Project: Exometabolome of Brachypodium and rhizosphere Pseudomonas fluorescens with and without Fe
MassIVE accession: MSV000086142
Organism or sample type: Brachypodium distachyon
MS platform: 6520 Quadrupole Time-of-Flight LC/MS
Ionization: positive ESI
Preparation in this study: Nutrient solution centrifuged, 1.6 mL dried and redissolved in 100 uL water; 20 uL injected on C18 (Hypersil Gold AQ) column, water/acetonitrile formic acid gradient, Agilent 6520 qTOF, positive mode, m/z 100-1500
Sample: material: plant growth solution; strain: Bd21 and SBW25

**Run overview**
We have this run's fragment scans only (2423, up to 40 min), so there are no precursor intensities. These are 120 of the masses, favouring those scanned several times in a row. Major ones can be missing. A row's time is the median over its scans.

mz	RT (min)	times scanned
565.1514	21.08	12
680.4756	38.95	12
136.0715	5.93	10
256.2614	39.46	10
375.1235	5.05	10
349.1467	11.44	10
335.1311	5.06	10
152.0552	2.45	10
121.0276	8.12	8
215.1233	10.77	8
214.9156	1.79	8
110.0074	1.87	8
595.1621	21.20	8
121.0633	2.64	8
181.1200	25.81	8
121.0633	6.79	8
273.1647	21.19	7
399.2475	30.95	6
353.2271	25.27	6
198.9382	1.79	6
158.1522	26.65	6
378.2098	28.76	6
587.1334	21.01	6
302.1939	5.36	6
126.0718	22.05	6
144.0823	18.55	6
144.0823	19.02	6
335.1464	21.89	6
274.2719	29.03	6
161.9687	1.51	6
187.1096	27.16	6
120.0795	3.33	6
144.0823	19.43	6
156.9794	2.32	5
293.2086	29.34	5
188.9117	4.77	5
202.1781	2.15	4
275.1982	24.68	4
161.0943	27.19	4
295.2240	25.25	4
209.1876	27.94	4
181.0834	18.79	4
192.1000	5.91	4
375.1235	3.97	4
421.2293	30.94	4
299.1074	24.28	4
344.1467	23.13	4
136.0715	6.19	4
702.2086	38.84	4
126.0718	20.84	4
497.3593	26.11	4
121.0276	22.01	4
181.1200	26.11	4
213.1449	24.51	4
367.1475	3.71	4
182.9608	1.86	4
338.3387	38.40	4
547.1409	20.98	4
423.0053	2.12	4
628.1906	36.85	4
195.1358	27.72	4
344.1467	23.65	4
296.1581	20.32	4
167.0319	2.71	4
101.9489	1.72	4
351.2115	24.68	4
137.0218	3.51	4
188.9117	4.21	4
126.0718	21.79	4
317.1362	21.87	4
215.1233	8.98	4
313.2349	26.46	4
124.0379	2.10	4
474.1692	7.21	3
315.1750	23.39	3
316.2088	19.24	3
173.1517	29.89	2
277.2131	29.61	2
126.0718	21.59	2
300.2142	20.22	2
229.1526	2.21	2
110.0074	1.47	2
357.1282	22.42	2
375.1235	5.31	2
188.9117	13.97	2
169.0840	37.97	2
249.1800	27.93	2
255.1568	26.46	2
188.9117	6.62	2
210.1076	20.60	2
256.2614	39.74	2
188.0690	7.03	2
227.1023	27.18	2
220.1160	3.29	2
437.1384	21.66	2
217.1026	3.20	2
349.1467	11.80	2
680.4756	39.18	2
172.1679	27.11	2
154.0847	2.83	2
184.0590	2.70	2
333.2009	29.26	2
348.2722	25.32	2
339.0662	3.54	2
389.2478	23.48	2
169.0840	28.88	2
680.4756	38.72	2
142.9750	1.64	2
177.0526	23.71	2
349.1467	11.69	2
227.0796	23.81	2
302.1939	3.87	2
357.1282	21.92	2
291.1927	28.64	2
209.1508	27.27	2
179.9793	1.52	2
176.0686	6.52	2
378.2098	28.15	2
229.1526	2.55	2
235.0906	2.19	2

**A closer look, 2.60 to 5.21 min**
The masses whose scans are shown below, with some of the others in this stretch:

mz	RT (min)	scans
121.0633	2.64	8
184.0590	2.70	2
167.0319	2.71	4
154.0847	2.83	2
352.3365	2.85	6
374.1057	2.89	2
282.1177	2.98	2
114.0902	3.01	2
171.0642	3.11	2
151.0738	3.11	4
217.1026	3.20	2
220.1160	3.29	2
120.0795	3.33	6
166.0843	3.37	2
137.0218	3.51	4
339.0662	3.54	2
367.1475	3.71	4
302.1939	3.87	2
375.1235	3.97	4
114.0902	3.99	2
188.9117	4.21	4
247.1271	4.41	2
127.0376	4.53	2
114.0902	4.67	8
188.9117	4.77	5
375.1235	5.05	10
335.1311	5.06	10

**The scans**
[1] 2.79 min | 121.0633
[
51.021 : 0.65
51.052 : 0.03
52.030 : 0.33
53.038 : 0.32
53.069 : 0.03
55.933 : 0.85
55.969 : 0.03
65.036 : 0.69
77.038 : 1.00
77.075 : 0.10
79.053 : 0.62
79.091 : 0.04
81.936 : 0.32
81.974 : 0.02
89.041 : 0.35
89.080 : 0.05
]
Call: Ion formula probably C8H9O+. Some main peaks are unassigned, so the spectrum may be mixed.

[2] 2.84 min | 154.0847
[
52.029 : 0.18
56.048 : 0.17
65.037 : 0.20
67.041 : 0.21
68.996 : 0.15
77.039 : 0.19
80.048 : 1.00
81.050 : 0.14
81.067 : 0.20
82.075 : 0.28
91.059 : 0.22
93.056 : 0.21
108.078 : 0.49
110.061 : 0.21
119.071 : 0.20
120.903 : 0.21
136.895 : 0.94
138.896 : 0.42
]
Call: Ion formula C8H12NO2+; adduct and structure open. This scan alone may not settle the call. Some main peaks are unassigned, so the spectrum may be mixed.

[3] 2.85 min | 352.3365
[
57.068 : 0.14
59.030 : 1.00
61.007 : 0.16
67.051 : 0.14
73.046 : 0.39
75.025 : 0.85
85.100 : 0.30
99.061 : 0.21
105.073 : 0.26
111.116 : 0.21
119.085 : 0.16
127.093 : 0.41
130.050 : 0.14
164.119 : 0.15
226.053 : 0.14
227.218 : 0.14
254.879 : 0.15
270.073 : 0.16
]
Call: Small ions: 119.085 C9H11+, 111.116 C8H15+, 85.100 C6H13+, 57.068 C4H9+. Formula: undetermined. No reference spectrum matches.

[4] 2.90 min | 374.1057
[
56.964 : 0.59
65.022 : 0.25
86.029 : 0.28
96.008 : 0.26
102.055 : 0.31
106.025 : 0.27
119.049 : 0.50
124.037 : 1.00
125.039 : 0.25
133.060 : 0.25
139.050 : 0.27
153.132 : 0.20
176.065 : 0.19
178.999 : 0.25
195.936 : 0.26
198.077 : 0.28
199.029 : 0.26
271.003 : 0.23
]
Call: Ion formula probably C15H20NO10+. This scan alone may not settle the call.

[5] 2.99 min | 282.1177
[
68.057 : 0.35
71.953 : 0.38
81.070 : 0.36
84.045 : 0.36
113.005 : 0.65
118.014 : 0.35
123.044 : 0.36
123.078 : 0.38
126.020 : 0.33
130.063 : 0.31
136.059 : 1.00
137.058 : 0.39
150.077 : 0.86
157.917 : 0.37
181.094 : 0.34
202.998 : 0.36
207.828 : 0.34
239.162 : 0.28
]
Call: Ion formula probably C11H16N5O4+. Confidence 0.85.
Fragment ions: 81.070: C6H9+; 123.044: C7H7O2+; 130.063: C9H8N+; 136.059: C4H10NO4+; 137.058: C8H9O2+; 181.094: C7H11N5O+•

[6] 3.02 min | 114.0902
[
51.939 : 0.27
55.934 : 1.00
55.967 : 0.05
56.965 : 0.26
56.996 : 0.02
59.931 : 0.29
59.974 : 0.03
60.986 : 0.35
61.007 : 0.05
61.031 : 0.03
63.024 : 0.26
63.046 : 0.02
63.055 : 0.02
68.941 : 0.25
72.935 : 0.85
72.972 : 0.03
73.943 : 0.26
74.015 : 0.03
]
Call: Reads as inorganic or metal-containing ion. Confidence 0.80.

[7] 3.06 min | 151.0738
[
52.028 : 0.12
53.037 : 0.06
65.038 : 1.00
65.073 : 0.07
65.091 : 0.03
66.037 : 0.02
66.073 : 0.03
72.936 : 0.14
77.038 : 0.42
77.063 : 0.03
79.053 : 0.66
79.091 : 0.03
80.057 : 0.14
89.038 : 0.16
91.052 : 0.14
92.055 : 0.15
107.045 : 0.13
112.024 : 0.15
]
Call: Ion formula C9H11O2+; adduct and structure open. Confidence 0.94.
Fragment ions: 53.037: C4H5+ (C5H6O2 lost); 65.038: C5H5+ (C4H6O2 lost); 77.038: C6H5+ (C3H6O2 lost); 79.053: C6H7+ (C3H4O2 lost); 89.038: C7H5+ (C2H6O2 lost)

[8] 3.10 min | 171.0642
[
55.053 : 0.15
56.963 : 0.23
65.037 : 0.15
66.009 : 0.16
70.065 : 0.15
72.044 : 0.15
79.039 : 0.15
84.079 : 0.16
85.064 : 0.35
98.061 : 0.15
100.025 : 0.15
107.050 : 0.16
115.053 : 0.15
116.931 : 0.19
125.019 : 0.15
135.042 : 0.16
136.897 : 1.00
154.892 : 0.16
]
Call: Neutral losses: C3H2O3 to 85.064. Small ions: 79.039 C2H7O3+, 55.053 C4H7+. Formula: undetermined. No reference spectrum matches.

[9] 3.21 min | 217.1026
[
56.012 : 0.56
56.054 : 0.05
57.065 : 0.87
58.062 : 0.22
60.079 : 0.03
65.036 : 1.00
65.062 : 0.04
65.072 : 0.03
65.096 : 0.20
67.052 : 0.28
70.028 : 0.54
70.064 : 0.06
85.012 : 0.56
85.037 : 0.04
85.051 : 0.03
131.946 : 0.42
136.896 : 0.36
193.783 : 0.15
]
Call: Formula: undetermined. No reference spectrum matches.

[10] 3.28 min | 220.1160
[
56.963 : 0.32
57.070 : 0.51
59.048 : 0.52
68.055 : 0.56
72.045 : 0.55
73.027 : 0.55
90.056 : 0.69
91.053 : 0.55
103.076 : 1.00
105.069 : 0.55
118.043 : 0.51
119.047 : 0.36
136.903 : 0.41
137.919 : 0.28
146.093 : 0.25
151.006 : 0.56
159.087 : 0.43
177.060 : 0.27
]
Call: [M+H]+ of C9H17NO5; best candidate, uncertain: pantothenic acid, CC(C)(CO)C(O)C(=O)NCCC(=O)O. Confidence 0.62.
Candidates for C9H17NO5 [M+H]+, with the chance of each: pantothenic acid, CC(C)(CO)C(O)C(=O)NCCC(=O)O, p=0.62; not listed, p=0.38
Fragment ions: 57.070: C4H9+; 59.048: C3H7O+; 72.045: C3H6NO+; 73.027: C3H5O2+; 91.053: C7H7+; 103.076: C5H11O2+; 105.069: C8H9+

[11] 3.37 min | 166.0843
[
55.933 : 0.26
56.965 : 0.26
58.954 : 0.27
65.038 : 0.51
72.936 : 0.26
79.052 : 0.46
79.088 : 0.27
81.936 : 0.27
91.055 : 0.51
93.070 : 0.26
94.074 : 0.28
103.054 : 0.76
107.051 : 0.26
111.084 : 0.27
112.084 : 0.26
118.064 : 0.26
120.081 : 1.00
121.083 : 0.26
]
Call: C9H12NO2+; most likely C9H11NO2 as [M+H]+. No structure assigned. Some main peaks are unassigned, so the spectrum may be mixed.

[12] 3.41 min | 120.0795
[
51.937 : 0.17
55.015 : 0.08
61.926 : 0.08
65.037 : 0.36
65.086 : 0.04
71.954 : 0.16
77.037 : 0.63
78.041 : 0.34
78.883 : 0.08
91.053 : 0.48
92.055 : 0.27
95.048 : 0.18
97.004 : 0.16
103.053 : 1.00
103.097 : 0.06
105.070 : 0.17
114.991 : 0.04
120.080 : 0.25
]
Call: Ion formula C8H10N+; adduct and structure open. Confidence 0.99.
Fragment ions: 65.037: C5H5+ (C3H5N lost); 77.037: C6H5+ (C2H5N lost); 91.053: C7H7+ (CH3N lost); 103.053: C8H7+ (NH3 lost); 120.080: precursor

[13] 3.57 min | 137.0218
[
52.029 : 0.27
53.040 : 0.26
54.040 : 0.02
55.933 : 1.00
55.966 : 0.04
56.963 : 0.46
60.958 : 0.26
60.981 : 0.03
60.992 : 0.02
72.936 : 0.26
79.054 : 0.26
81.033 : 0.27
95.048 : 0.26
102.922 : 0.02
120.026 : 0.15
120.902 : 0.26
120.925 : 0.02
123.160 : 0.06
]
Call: Ion formula C7H5O3+; adduct and structure open. This scan alone may not settle the call. Some main peaks are unassigned, so the spectrum may be mixed.

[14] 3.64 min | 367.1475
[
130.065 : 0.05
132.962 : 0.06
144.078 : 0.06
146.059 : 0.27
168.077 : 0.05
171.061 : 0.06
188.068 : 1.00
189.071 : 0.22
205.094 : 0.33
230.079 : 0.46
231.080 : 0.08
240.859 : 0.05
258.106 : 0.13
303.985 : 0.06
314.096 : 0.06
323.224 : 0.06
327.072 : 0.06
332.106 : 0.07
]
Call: Ion formula C17H23N2O7+; adduct and structure open. This scan alone may not settle the call.

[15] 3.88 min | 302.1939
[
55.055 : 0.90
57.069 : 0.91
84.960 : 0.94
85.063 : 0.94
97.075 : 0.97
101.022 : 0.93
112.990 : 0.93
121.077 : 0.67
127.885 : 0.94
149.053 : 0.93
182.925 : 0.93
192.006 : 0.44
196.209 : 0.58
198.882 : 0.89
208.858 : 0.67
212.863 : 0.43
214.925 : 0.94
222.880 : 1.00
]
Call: Ion formula probably C15H28NO5+. Some main peaks are unassigned, so the spectrum may be mixed.

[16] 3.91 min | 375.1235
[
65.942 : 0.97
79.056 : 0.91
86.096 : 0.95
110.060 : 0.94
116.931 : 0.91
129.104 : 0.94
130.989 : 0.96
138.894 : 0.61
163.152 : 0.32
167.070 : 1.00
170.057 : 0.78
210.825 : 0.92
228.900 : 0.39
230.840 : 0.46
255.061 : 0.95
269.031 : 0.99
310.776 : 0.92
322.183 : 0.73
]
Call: Small ions: 110.060 C6H8NO+, 86.096 C5H12N+. Formula: undetermined. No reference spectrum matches.

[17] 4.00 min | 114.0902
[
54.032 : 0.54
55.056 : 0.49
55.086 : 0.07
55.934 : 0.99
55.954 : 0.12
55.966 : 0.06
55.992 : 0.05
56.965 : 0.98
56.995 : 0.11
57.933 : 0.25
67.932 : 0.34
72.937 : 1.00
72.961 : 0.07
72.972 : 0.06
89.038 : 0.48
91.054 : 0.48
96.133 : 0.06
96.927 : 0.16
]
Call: Ion formula probably C6H12NO+. This scan alone may not settle the call. Some main peaks are unassigned, so the spectrum may be mixed.

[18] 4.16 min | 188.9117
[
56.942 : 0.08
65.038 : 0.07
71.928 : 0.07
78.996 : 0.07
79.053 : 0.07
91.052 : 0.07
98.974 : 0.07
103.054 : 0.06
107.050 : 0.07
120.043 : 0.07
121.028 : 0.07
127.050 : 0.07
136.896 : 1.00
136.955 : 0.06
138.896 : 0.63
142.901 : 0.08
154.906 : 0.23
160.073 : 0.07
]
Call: Reads as inorganic or metal-containing ion. Confidence 0.80.

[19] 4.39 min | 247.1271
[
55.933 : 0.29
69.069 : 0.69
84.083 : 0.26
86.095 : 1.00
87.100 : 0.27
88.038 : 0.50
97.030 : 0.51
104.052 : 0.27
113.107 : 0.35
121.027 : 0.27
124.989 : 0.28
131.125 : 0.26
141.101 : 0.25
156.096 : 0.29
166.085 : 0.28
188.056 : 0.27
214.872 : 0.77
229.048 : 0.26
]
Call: Ion formula probably C10H19N2O5+.

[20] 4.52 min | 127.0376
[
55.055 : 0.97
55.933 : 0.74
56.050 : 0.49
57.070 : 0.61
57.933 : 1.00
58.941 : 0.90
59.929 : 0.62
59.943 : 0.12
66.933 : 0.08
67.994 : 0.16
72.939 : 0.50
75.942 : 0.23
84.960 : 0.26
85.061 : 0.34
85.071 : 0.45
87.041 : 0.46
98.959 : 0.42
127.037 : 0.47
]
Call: Small ions: 55.055 C4H7+. Formula: undetermined. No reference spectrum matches.

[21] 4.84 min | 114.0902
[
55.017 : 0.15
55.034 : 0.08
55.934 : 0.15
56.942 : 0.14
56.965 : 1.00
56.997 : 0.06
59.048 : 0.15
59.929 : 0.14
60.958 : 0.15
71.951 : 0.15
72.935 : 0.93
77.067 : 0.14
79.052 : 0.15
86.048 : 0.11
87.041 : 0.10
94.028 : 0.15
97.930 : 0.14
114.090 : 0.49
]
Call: Ion formula probably C6H12NO+. Some main peaks are unassigned, so the spectrum may be mixed.

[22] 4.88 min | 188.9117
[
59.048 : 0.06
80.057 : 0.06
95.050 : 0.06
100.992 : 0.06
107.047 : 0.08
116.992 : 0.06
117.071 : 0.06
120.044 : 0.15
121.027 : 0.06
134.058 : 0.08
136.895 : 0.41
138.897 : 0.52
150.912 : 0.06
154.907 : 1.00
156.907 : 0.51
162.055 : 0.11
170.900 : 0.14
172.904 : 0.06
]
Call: Reads as inorganic or metal-containing ion. Confidence 0.80.

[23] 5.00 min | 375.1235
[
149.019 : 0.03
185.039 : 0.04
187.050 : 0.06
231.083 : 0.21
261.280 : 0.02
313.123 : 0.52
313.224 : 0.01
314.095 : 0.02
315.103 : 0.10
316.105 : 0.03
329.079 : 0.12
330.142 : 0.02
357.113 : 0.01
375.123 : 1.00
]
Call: C14H24NaO10+; most likely C14H24O10 as [M+Na]+. No structure assigned. Confidence 0.80.
Candidates for C14H24O10 [M+Na]+, with the chance of each: CCOC1OC(COC(=O)CC(C)(O)CC(=O)O)C(O)C(O)C1O, p=0.46; CCOC1OC(CO)C(OC(=O)CC(C)(O)CC(=O)O)C(O)C1O, p=0.11; not listed, p=0.43
Fragment ions: 149.019: C6H6NaO3+; 185.039: C6H10NaO5+; 313.123: C13H22NaO7+ (CH2O3 lost); 315.103: C12H20NaO8+ (C2H4O2 lost); 329.079: C12H18NaO9+ (C2H6O lost); 375.123: precursor

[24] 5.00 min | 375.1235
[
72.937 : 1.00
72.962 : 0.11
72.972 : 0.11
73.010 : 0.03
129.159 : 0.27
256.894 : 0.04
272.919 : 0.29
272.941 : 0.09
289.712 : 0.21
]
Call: Ion formula probably C14H24NaO10+. This scan alone may not settle the call. Some main peaks are unassigned, so the spectrum may be mixed.

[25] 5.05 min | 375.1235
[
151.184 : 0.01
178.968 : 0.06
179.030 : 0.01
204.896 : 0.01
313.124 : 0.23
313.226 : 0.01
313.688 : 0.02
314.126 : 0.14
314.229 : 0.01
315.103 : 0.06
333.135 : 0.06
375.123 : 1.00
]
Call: Ion formula probably C14H24NaO10+. This scan alone may not settle the call. Confidence 0.79.
Candidates for C14H24O10 [M+Na]+, with the chance of each: CCOC1OC(COC(=O)CC(C)(O)CC(=O)O)C(O)C(O)C1O, p=0.10; CCOC1OC(CO)C(OC(=O)CC(C)(O)CC(=O)O)C(O)C1O, p=0.03; not listed, p=0.87
Fragment ions: 313.124: C13H22NaO7+ (CH2O3 lost); 315.103: C12H20NaO8+ (C2H4O2 lost); 375.123: precursor

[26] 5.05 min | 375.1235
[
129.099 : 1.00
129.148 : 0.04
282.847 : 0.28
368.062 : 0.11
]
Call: Ion formula probably C14H24NaO10+. This scan alone may not settle the call. Some main peaks are unassigned, so the spectrum may be mixed.

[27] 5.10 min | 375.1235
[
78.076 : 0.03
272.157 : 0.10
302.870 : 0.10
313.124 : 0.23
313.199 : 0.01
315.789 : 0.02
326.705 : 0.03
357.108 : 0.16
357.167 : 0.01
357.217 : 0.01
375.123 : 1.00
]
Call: Ion formula probably C14H24NaO10+.

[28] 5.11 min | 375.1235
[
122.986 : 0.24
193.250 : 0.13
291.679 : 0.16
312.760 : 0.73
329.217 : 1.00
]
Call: Ion formula C14H24NaO10+; adduct and structure open. This scan alone may not settle the call. Some main peaks are unassigned, so the spectrum may be mixed.

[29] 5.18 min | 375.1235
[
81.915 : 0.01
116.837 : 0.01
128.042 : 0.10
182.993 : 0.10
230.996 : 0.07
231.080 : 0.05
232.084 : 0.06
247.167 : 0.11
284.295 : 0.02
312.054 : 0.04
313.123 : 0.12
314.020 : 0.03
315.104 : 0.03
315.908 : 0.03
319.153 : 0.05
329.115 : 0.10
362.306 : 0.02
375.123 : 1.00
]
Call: Ion formula probably C14H24NaO10+. This scan alone may not settle the call.

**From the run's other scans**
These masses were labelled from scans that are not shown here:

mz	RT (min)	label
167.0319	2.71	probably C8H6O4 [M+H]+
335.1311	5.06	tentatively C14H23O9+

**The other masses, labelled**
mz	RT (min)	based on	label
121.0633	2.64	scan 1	tentatively C8H9O+ (the spectrum may be mixed)
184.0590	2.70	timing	probably [M+NH4]+ of the molecule that gives 167.0319 (C8H6O4)
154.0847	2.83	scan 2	probably C8H12NO2+ (the spectrum may be mixed)
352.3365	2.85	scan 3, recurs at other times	not assigned (perhaps background, or a peak's tail)
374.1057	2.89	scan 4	tentatively C15H20NO10+
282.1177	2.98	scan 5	tentatively C11H16N5O4+
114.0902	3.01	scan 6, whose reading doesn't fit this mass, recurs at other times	not assigned (perhaps background, or a peak's tail)
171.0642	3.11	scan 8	not assigned
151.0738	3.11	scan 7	C9H11O2+
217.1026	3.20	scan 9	not assigned
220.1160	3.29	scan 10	tentatively pantothenic acid, C9H17NO5 [M+H]+
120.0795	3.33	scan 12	C8H10N+
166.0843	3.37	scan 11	probably C9H11NO2 [M+H]+ (the spectrum may be mixed)
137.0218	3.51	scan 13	probably C7H5O3+ (the spectrum may be mixed)
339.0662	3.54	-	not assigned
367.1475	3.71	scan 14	probably C17H23N2O7+
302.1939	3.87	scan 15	tentatively C15H28NO5+ (the spectrum may be mixed)
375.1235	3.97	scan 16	not assigned
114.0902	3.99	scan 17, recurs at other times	tentatively C6H12NO+ (the spectrum may be mixed) (perhaps background, or a peak's tail)
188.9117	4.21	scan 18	probably an inorganic or metal-containing ion
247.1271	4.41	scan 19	tentatively C10H19N2O5+
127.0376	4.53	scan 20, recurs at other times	not assigned (perhaps background, or a peak's tail)
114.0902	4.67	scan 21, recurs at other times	tentatively C6H12NO+ (the spectrum may be mixed) (perhaps background, or a peak's tail)
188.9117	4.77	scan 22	probably an inorganic or metal-containing ion
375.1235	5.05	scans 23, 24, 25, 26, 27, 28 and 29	probably C14H24O10 [M+Na]+

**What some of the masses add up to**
- At 2.71 min, 2 masses probably come from one molecule, C8H6O4: 167.0319 [M+H]+ and 184.0590 [M+NH4]+.